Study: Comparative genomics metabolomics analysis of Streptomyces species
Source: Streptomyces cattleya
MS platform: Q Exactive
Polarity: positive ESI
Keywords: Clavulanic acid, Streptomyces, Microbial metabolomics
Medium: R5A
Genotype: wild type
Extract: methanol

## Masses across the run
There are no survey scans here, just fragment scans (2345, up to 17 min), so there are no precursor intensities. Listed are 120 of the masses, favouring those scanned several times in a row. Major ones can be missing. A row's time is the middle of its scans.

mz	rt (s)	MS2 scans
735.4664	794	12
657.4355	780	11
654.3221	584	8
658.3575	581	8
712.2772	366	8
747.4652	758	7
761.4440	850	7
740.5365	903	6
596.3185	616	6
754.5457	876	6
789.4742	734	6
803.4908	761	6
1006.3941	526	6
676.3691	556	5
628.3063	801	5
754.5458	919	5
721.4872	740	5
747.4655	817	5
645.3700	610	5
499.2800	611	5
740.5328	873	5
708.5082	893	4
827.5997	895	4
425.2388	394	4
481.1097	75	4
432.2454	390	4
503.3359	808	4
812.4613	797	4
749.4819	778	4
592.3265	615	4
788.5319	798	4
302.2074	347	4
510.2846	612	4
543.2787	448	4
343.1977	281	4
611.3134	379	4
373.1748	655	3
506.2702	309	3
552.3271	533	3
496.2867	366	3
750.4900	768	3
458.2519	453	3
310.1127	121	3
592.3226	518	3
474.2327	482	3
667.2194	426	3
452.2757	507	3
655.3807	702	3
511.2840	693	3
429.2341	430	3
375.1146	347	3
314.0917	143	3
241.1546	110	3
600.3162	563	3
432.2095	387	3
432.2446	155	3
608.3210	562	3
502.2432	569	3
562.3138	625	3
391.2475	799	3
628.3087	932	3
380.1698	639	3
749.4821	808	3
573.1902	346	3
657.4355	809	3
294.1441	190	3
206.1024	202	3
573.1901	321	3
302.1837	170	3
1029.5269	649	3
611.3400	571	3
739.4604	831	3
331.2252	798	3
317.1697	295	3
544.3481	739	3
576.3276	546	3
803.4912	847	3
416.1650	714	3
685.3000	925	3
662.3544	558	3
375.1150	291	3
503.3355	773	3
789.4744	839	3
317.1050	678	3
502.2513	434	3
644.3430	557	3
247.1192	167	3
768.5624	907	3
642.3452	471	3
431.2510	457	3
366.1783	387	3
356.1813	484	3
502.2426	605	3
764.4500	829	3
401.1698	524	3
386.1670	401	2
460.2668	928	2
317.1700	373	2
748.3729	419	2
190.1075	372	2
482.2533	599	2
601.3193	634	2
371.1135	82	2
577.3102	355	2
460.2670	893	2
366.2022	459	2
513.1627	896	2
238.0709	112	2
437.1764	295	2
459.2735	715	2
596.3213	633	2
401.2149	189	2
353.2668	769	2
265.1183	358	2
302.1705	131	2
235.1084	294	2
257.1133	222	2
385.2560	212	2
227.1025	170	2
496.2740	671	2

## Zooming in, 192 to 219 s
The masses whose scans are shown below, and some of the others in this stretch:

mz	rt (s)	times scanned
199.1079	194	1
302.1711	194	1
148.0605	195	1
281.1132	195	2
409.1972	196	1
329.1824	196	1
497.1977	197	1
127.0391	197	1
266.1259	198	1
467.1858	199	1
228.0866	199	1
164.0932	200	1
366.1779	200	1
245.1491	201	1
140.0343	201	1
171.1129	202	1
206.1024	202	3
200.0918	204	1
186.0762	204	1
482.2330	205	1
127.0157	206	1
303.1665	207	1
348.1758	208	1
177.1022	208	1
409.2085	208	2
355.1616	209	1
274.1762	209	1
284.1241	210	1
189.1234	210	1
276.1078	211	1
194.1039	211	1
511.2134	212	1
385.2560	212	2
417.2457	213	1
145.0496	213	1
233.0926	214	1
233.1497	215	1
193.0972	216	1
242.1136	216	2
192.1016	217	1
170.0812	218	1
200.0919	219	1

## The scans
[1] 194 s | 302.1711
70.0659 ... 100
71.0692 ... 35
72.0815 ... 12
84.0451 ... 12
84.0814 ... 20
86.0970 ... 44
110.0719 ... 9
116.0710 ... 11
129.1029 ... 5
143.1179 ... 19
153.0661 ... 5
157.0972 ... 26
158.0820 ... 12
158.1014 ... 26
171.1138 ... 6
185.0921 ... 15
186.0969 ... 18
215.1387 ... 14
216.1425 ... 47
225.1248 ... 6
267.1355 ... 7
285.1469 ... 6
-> Ion C13H24N3O5+, likely [M+H]+ of C13H23N3O5; structure open. Estimated probability 0.93.
Fragment ions: 70.0659: C4H8N+; 72.0815: C4H10N+; 84.0451: C4H6NO+; 84.0814: C5H10N+; 86.0970: C5H12N+; 110.0719: C5H8N3+; 116.0710: C5H10NO2+; 129.1029: C6H13N2O+; 143.1179: C7H15N2O+; 153.0661: C7H9N2O2+; 157.0972: C7H13N2O2+; 158.0820: C7H12NO3+; 171.1138: C8H15N2O2+; 185.0921: C8H13N2O3+; 215.1387: C10H19N2O3+ (loss of C3H5NO2)

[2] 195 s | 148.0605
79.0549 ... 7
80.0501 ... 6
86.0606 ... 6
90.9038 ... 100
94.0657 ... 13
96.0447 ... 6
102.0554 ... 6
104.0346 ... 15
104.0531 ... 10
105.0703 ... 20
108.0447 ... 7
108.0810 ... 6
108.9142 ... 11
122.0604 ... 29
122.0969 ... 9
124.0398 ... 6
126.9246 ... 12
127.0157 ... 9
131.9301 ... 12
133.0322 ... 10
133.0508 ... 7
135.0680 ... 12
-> Ion C5H10NO4+, likely [M+H]+ of C5H9NO4; structure open. Some main peaks are unassigned, so the spectrum may be mixed.

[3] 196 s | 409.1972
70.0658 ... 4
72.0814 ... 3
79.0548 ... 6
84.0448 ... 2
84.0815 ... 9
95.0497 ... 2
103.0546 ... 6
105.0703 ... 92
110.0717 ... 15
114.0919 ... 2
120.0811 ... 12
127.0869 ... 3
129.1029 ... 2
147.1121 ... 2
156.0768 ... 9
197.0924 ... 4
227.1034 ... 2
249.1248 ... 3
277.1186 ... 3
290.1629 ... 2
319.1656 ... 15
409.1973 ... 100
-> Fragments with one fitting formula: 156.0768 C6H10N3O2+, 120.0811 C8H10N+, 110.0717 C5H8N3+, 105.0703 C8H9+, 103.0546 C8H7+, 79.0548 C6H7+. Possible markers: 110.0717 (histidine immonium).

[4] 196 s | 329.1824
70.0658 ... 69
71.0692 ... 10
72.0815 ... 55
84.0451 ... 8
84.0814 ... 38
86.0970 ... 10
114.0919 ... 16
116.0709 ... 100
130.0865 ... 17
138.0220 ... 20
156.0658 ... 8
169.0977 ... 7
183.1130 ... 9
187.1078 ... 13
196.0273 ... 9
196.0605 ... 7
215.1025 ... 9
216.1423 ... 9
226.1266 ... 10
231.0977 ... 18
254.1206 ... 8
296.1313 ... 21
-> Tentative composition C14H25N4O5+. A better scan would help confirm this. Estimated probability 0.79.
Fragment ions: 70.0658: C4H8N+; 72.0815: C4H10N+; 84.0451: C4H6NO+; 84.0814: C5H10N+; 86.0970: C5H12N+; 114.0919: C6H12NO+; 116.0709: C5H10NO2+; 130.0865: C6H12NO2+; 156.0658: C7H10NO3+; 169.0977: C8H13N2O2+; 183.1130: C9H15N2O2+; 187.1078: C8H15N2O3+; 196.0605: C9H10NO4+; 215.1025: C9H15N2O4+; 231.0977: C9H15N2O5+ (loss of C5H10N2)

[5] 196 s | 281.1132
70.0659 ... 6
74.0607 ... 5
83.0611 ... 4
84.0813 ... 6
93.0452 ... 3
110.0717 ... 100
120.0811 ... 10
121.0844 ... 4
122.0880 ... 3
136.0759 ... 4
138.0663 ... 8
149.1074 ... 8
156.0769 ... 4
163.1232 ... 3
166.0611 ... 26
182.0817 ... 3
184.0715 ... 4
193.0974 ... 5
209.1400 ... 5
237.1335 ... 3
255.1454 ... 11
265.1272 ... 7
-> Tentative composition C13H17N2O5+. A better scan would help confirm this.

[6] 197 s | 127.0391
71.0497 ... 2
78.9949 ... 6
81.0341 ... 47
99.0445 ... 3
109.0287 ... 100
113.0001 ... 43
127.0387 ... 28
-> Composition C6H7O3+; not identified further. Estimated probability 1.00.
Fragment ions: 81.0341: C5H5O+ (loss of CH2O2); 109.0287: C6H5O2+ (loss of H2O); 127.0387: C6H7O3+ precursor

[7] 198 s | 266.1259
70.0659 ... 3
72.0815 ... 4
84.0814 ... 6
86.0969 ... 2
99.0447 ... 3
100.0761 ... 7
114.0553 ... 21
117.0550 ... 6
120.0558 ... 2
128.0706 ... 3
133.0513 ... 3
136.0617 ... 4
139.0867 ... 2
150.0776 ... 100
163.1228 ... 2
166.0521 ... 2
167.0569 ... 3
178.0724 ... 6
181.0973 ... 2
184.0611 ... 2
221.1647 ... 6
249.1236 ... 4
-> Fragments with one fitting formula: 150.0776 C6H8N5+, 117.0550 C5H9O3+, 114.0553 C5H8NO2+, 100.0761 C5H10NO+.

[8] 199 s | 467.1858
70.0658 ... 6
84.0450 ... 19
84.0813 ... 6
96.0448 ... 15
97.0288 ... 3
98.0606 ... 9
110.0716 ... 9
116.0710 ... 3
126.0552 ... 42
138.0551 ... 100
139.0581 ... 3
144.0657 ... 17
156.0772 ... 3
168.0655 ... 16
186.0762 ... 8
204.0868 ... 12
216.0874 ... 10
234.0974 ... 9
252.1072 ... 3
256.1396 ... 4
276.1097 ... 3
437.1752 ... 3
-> Fragments with one fitting formula: 168.0655 C8H10NO3+, 144.0657 C6H10NO3+, 138.0551 C7H8NO2+, 126.0552 C6H8NO2+, 110.0716 C5H8N3+, 98.0606 C5H8NO+, 96.0448 C5H6NO+, 84.0813 C5H10N+, 84.0450 C4H6NO+. Possible markers: 84.0450 (glutamate or glutamine fragment).

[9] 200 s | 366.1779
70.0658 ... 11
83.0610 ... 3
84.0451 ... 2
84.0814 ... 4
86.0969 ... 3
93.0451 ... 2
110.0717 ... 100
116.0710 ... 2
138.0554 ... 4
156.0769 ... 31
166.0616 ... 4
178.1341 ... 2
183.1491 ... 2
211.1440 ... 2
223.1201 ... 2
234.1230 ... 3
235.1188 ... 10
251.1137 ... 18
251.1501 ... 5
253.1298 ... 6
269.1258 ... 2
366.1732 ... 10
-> Fragments with one fitting formula: 156.0769 C6H10N3O2+, 110.0717 C5H8N3+. Possible markers: 110.0717 (histidine immonium). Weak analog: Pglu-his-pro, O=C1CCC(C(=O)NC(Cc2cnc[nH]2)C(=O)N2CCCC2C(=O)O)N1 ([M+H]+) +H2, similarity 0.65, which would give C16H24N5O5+.

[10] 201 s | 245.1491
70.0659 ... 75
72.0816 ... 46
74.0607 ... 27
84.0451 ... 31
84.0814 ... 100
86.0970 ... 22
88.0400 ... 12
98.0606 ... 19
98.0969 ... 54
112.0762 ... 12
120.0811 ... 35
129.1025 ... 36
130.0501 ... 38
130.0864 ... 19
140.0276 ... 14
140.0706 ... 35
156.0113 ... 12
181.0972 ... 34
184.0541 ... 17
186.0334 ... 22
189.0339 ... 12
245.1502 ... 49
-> Tentative composition C11H21N2O4+. Estimated probability 0.63.
Fragment ions: 70.0659: C4H8N+; 72.0816: C4H10N+; 74.0607: C3H8NO+; 84.0451: C4H6NO+; 84.0814: C5H10N+; 86.0970: C5H12N+; 88.0400: C3H6NO2+; 98.0606: C5H8NO+; 98.0969: C6H12N+; 112.0762: C6H10NO+; 120.0811: C8H10N+; 129.1025: C6H13N2O+; 130.0501: C5H8NO3+; 130.0864: C6H12NO2+; 140.0706: C7H10NO2+; 181.0972: C9H13N2O2+; 245.1502: C11H21N2O4+ precursor

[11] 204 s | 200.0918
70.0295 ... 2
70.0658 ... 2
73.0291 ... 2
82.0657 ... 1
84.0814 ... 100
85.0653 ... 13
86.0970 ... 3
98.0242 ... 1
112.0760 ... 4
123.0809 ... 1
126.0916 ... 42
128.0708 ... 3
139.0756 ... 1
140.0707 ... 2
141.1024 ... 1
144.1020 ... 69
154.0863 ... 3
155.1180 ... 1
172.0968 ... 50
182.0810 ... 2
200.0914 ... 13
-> Composition C9H14NO4+; not identified further. Estimated probability 0.99.
Fragment ions: 84.0814: C5H10N+; 85.0653: C5H9O+; 112.0760: C6H10NO+ (loss of C3H4O3); 126.0916: C7H12NO+ (loss of C2H2O3); 144.1020: C7H14NO2+ (loss of C2O2); 172.0968: C8H14NO3+ (loss of CO); 200.0914: C9H14NO4+ precursor
Possible structures for C9H13NO4 [M+H]+ (probability): 16% 1-(2-oxopropanoyl)piperidine-2-carboxylic acid, CC(=O)C(=O)N1CCCCC1C(=O)O; 84% none of these

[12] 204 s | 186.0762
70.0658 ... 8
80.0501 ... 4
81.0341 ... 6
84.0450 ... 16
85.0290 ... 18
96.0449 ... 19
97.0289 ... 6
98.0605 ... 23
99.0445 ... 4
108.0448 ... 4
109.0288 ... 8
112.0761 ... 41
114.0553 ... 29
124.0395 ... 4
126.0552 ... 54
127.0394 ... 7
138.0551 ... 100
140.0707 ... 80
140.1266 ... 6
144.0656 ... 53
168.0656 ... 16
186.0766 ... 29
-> Composition C8H12NO4+; not identified further. Estimated probability 1.00.
Fragment ions: 70.0658: C4H8N+; 81.0341: C5H5O+; 84.0450: C4H6NO+; 85.0290: C4H5O2+; 96.0449: C5H6NO+ (loss of C3H6O3); 97.0289: C5H5O2+ (loss of C3H7NO2); 98.0605: C5H8NO+ (loss of C3H4O3); 109.0288: C6H5O2+ (loss of C2H7NO2); 112.0761: C6H10NO+ (loss of C2H2O3); 114.0553: C5H8NO2+ (loss of C3H4O2); 126.0552: C6H8NO2+ (loss of C2H4O2); 127.0394: C6H7O3+ (loss of C2H5NO); 138.0551: C7H8NO2+ (loss of CH4O2); 140.0707: C7H10NO2+ (loss of CH2O2); 144.0656: C6H10NO3+ (loss of C2H2O); 168.0656: C8H10NO3+ (loss of H2O); 186.0766: C8H12NO4+ precursor

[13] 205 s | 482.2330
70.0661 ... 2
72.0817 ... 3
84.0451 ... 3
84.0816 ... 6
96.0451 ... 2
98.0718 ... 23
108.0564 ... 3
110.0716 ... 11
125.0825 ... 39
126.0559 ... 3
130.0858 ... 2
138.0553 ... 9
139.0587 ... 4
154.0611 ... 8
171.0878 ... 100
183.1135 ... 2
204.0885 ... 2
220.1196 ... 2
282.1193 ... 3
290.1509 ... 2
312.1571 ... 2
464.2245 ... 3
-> Fragments with one fitting formula: 171.0878 C6H11N4O2+, 154.0611 C6H8N3O2+, 138.0553 C7H8NO2+, 125.0825 C5H9N4+, 110.0716 C5H8N3+, 98.0718 C4H8N3+.

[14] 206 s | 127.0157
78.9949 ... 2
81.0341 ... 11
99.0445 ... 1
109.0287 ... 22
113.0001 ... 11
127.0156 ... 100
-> Composition C2H8O4P+; not identified further.

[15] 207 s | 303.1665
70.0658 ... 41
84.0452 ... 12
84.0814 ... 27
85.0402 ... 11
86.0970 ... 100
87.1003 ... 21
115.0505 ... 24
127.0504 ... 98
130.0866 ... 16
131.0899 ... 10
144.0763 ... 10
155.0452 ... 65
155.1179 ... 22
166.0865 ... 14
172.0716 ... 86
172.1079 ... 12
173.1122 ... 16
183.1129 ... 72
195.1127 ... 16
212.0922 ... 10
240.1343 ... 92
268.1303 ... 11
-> Ion C12H23N4O5+, likely [M+H]+ of C12H22N4O5; structure open. Estimated probability 0.98.
Fragment ions: 70.0658: C4H8N+; 84.0452: C4H6NO+; 84.0814: C5H10N+; 85.0402: C3H5N2O+; 86.0970: C5H12N+; 115.0505: C4H7N2O2+; 127.0504: C5H7N2O2+; 130.0866: C6H12NO2+; 144.0763: C5H10N3O2+; 155.0452: C6H7N2O3+; 155.1179: C8H15N2O+; 166.0865: C9H12NO2+; 172.0716: C6H10N3O3+; 172.1079: C7H14N3O2+; 183.1129: C9H15N2O2+; 195.1127: C10H15N2O2+; 212.0922: C10H14NO4+ (loss of C2H9N3O); 240.1343: C11H18N3O3+ (loss of CH5NO2); 268.1303: C12H18N3O4+ (loss of H2O + NH3)
Possible structures for C12H22N4O5 [M+H]+ (probability): 26% Gly-Asn-Ile, CCC(C)C(NC(=O)C(CC(N)=O)NC(=O)CN)C(=O)O; 3% Neuromedin B (1-3), CC(C)CC(NC(=O)C(CC(N)=O)NC(=O)CN)C(=O)O; 71% none of these

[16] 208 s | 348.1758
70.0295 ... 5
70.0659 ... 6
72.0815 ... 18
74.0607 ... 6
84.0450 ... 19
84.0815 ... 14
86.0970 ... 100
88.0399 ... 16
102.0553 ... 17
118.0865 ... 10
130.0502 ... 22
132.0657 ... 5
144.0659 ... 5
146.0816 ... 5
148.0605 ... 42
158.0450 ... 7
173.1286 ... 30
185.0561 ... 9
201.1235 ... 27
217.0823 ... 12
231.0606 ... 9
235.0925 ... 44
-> Ion C14H26N3O7+, likely [M+H]+ of C14H25N3O7; structure open. Estimated probability 0.94.
Fragment ions: 70.0295: C3H4NO+; 70.0659: C4H8N+; 72.0815: C4H10N+; 74.0607: C3H8NO+; 84.0450: C4H6NO+; 84.0815: C5H10N+; 86.0970: C5H12N+; 88.0399: C3H6NO2+; 102.0553: C4H8NO2+; 118.0865: C5H12NO2+; 130.0502: C5H8NO3+; 132.0657: C5H10NO3+; 144.0659: C6H10NO3+; 146.0816: C6H12NO3+; 148.0605: C5H10NO4+; 158.0450: C6H8NO4+; 173.1286: C8H17N2O2+; 185.0561: C7H9N2O4+; 201.1235: C9H17N2O3+; 217.0823: C8H13N2O5+; 231.0606: C8H11N2O6+; 235.0925: C8H15N2O6+
Possible structures for C14H25N3O7 [M+H]+ (probability): 10% Ile-Ser-Glu, CCC(C)C(N)C(=O)NC(CO)C(=O)NC(CCC(=O)O)C(=O)O; 6% Leu-Ser-Glu, CC(C)CC(N)C(=O)NC(CO)C(=O)NC(CCC(=O)O)C(=O)O; 84% none of these

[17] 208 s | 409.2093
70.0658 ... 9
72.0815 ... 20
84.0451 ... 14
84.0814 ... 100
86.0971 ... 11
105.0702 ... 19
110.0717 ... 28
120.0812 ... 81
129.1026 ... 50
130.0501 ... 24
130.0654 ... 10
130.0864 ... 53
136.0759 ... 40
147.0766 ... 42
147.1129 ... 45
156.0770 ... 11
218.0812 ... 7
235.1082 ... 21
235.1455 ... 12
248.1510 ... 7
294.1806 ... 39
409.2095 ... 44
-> Fragments with one fitting formula: 156.0770 C6H10N3O2+, 147.1129 C6H15N2O2+, 147.0766 C5H11N2O3+, 136.0759 C8H10NO+, 130.0864 C6H12NO2+, 130.0654 C9H8N+, 130.0501 C5H8NO3+, 129.1026 C6H13N2O+, 120.0812 C8H10N+, 110.0717 C5H8N3+, 105.0702 C8H9+, 84.0814 C5H10N+. Possible markers: 136.0759 (tyrosine immonium), 120.0812 (phenylalanine immonium), 110.0717 (histidine immonium).

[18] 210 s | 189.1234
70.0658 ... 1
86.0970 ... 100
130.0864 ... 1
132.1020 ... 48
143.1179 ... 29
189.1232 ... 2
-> Ion C8H17N2O3+, likely [M+H]+ of C8H16N2O3; structure open. Estimated probability 0.98.
Fragment ions: 86.0970: C5H12N+; 132.1020: C6H14NO2+ (loss of C2H3NO); 143.1179: C7H15N2O+ (loss of CH2O2); 189.1232: C8H17N2O3+ precursor
Possible structures for C8H16N2O3 [M+H]+ (probability): 16% Gly-Ile, CCC(C)C(NC(=O)CN)C(=O)O; 12% Gly-Leu, CC(C)CC(NC(=O)CN)C(=O)O; 72% none of these

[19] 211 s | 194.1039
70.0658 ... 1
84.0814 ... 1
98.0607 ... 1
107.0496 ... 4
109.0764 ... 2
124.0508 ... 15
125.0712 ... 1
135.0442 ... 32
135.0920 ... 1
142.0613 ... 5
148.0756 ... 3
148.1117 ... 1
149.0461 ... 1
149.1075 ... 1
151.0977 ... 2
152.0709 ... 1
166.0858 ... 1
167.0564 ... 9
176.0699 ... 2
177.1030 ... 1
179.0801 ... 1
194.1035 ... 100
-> Tentative composition C8H12N5O+.

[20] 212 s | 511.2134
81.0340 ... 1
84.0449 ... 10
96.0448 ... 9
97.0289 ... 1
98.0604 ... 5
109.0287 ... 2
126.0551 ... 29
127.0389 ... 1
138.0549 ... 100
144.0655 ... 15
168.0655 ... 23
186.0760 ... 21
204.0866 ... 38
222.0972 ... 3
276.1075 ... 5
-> Composition C20H35N2O13+; not identified further. Estimated probability 1.00.
Fragment ions: 84.0449: C4H6NO+; 96.0448: C5H6NO+; 98.0604: C5H8NO+; 126.0551: C6H8NO2+; 138.0549: C7H8NO2+; 144.0655: C6H10NO3+; 168.0655: C8H10NO3+; 186.0760: C8H12NO4+; 204.0866: C8H14NO5+; 276.1075: C11H18NO7+

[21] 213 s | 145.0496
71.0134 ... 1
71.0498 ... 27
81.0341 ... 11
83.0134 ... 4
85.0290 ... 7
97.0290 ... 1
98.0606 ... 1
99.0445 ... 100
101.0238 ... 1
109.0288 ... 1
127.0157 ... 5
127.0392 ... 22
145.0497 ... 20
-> Composition C6H9O4+; not identified further. Estimated probability 1.00.
Fragment ions: 71.0498: C4H7O+ (loss of C2H2O3); 81.0341: C5H5O+ (loss of CH2O2 + H2O); 85.0290: C4H5O2+ (loss of C2H4O2); 99.0445: C5H7O2+ (loss of CH2O2); 127.0392: C6H7O3+ (loss of H2O); 145.0497: C6H9O4+ precursor

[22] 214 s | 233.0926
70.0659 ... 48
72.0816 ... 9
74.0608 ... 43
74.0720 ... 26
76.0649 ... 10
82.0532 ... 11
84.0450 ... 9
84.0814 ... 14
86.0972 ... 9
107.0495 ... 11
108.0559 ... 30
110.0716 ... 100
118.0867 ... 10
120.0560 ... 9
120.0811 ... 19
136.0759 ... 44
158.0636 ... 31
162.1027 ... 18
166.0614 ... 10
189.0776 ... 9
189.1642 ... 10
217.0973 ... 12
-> Fragments with one fitting formula: 136.0759 C8H10NO+, 120.0811 C8H10N+, 110.0716 C5H8N3+, 108.0559 C5H6N3+, 107.0495 C7H7O+, 84.0814 C5H10N+, 84.0450 C4H6NO+. Possible markers: 136.0759 (tyrosine immonium), 120.0811 (phenylalanine immonium), 110.0716 (histidine immonium).

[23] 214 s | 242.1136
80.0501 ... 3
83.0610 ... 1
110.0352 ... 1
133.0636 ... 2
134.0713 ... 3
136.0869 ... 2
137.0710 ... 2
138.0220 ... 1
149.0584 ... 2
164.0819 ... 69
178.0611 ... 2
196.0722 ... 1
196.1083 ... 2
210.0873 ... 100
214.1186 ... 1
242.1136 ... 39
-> Ion C10H16N3O4+, likely [M+H]+ of C10H15N3O4; structure open. Estimated probability 0.99.
Fragment ions: 164.0819: C8H10N3O+ (loss of C2H6O3); 210.0873: C9H12N3O3+ (loss of CH4O); 242.1136: C10H16N3O4+ precursor

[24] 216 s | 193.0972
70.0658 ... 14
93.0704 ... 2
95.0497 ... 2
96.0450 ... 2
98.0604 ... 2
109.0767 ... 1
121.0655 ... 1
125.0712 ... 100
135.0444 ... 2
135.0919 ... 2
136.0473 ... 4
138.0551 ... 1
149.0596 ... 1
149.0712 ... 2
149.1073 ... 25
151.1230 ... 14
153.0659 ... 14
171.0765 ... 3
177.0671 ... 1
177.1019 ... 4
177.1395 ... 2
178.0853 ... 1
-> Composition C10H13N2O2+; not identified further. A better scan would help confirm this. Estimated probability 0.94.
Fragment ions: 70.0658: C4H8N+; 125.0712: C6H9N2O+ (loss of C4H4O); 149.1073: C9H13N2+ (loss of CO2); 153.0659: C7H9N2O2+ (loss of C3H4)

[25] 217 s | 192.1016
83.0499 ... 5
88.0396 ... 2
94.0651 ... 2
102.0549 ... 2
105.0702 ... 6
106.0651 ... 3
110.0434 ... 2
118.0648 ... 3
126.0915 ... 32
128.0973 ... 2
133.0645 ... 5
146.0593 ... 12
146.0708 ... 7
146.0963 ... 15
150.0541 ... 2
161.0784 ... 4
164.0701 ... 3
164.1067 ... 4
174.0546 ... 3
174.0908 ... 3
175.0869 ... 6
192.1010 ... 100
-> Composition C11H14NO2+; not identified further. Estimated probability 0.91.
Fragment ions: 83.0499: C5H7O+; 88.0396: C3H6NO2+; 94.0651: C6H8N+ (loss of C5H6O2); 102.0549: C4H8NO2+ (loss of C7H6); 105.0702: C8H9+ (loss of C3H5NO2); 106.0651: C7H8N+ (loss of C4H6O2); 118.0648: C8H8N+ (loss of C3H6O2); 126.0915: C7H12NO+ (loss of C4H2O); 133.0645: C9H9O+ (loss of C2H5NO); 146.0593: C9H8NO+ (loss of C2H6O); 146.0963: C10H12N+ (loss of CH2O2); 164.0701: C9H10NO2+ (loss of C2H4); 164.1067: C10H14NO+ (loss of CO); 174.0908: C11H12NO+ (loss of H2O); 192.1010: C11H14NO2+ precursor

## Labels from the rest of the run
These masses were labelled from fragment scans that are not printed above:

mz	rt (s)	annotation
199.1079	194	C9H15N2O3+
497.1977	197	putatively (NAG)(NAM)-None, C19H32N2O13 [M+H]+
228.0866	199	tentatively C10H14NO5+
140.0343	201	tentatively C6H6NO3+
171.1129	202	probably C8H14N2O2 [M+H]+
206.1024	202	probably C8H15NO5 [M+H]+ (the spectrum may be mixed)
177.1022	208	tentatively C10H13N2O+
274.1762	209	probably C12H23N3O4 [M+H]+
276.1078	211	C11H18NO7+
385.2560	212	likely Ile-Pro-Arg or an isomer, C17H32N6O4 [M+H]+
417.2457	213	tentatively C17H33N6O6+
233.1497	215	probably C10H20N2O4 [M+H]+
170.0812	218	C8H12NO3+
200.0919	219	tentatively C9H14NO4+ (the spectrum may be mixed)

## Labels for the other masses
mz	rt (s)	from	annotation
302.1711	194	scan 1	probably C13H23N3O5 [M+H]+
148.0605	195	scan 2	probably C5H9NO4 [M+H]+ (the spectrum may be mixed)
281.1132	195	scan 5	tentatively C13H17N2O5+
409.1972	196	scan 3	unknown
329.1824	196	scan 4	tentatively C14H25N4O5+
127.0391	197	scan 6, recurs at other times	C6H7O3+ (perhaps background, or a peak's tail)
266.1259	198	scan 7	unknown
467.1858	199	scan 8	unknown
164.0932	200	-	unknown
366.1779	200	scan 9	unknown
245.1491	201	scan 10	tentatively C11H21N2O4+
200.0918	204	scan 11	C9H14NO4+
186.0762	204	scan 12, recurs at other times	C8H12NO4+ (perhaps background, or a peak's tail)
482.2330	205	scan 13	unknown
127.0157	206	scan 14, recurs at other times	probably C2H8O4P+ (perhaps background, or a peak's tail)
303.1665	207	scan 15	probably C12H22N4O5 [M+H]+
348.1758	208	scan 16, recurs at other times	probably C14H25N3O7 [M+H]+ (perhaps background, or a peak's tail)
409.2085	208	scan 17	unknown
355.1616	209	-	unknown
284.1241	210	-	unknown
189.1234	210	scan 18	probably C8H16N2O3 [M+H]+
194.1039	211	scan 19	tentatively C8H12N5O+
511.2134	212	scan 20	C20H35N2O13+
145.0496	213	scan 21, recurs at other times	C6H9O4+ (perhaps background, or a peak's tail)
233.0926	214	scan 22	unknown
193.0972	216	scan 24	probably C10H13N2O2+
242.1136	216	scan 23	probably C10H15N3O4 [M+H]+
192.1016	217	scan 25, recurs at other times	C11H14NO2+ (perhaps background, or a peak's tail)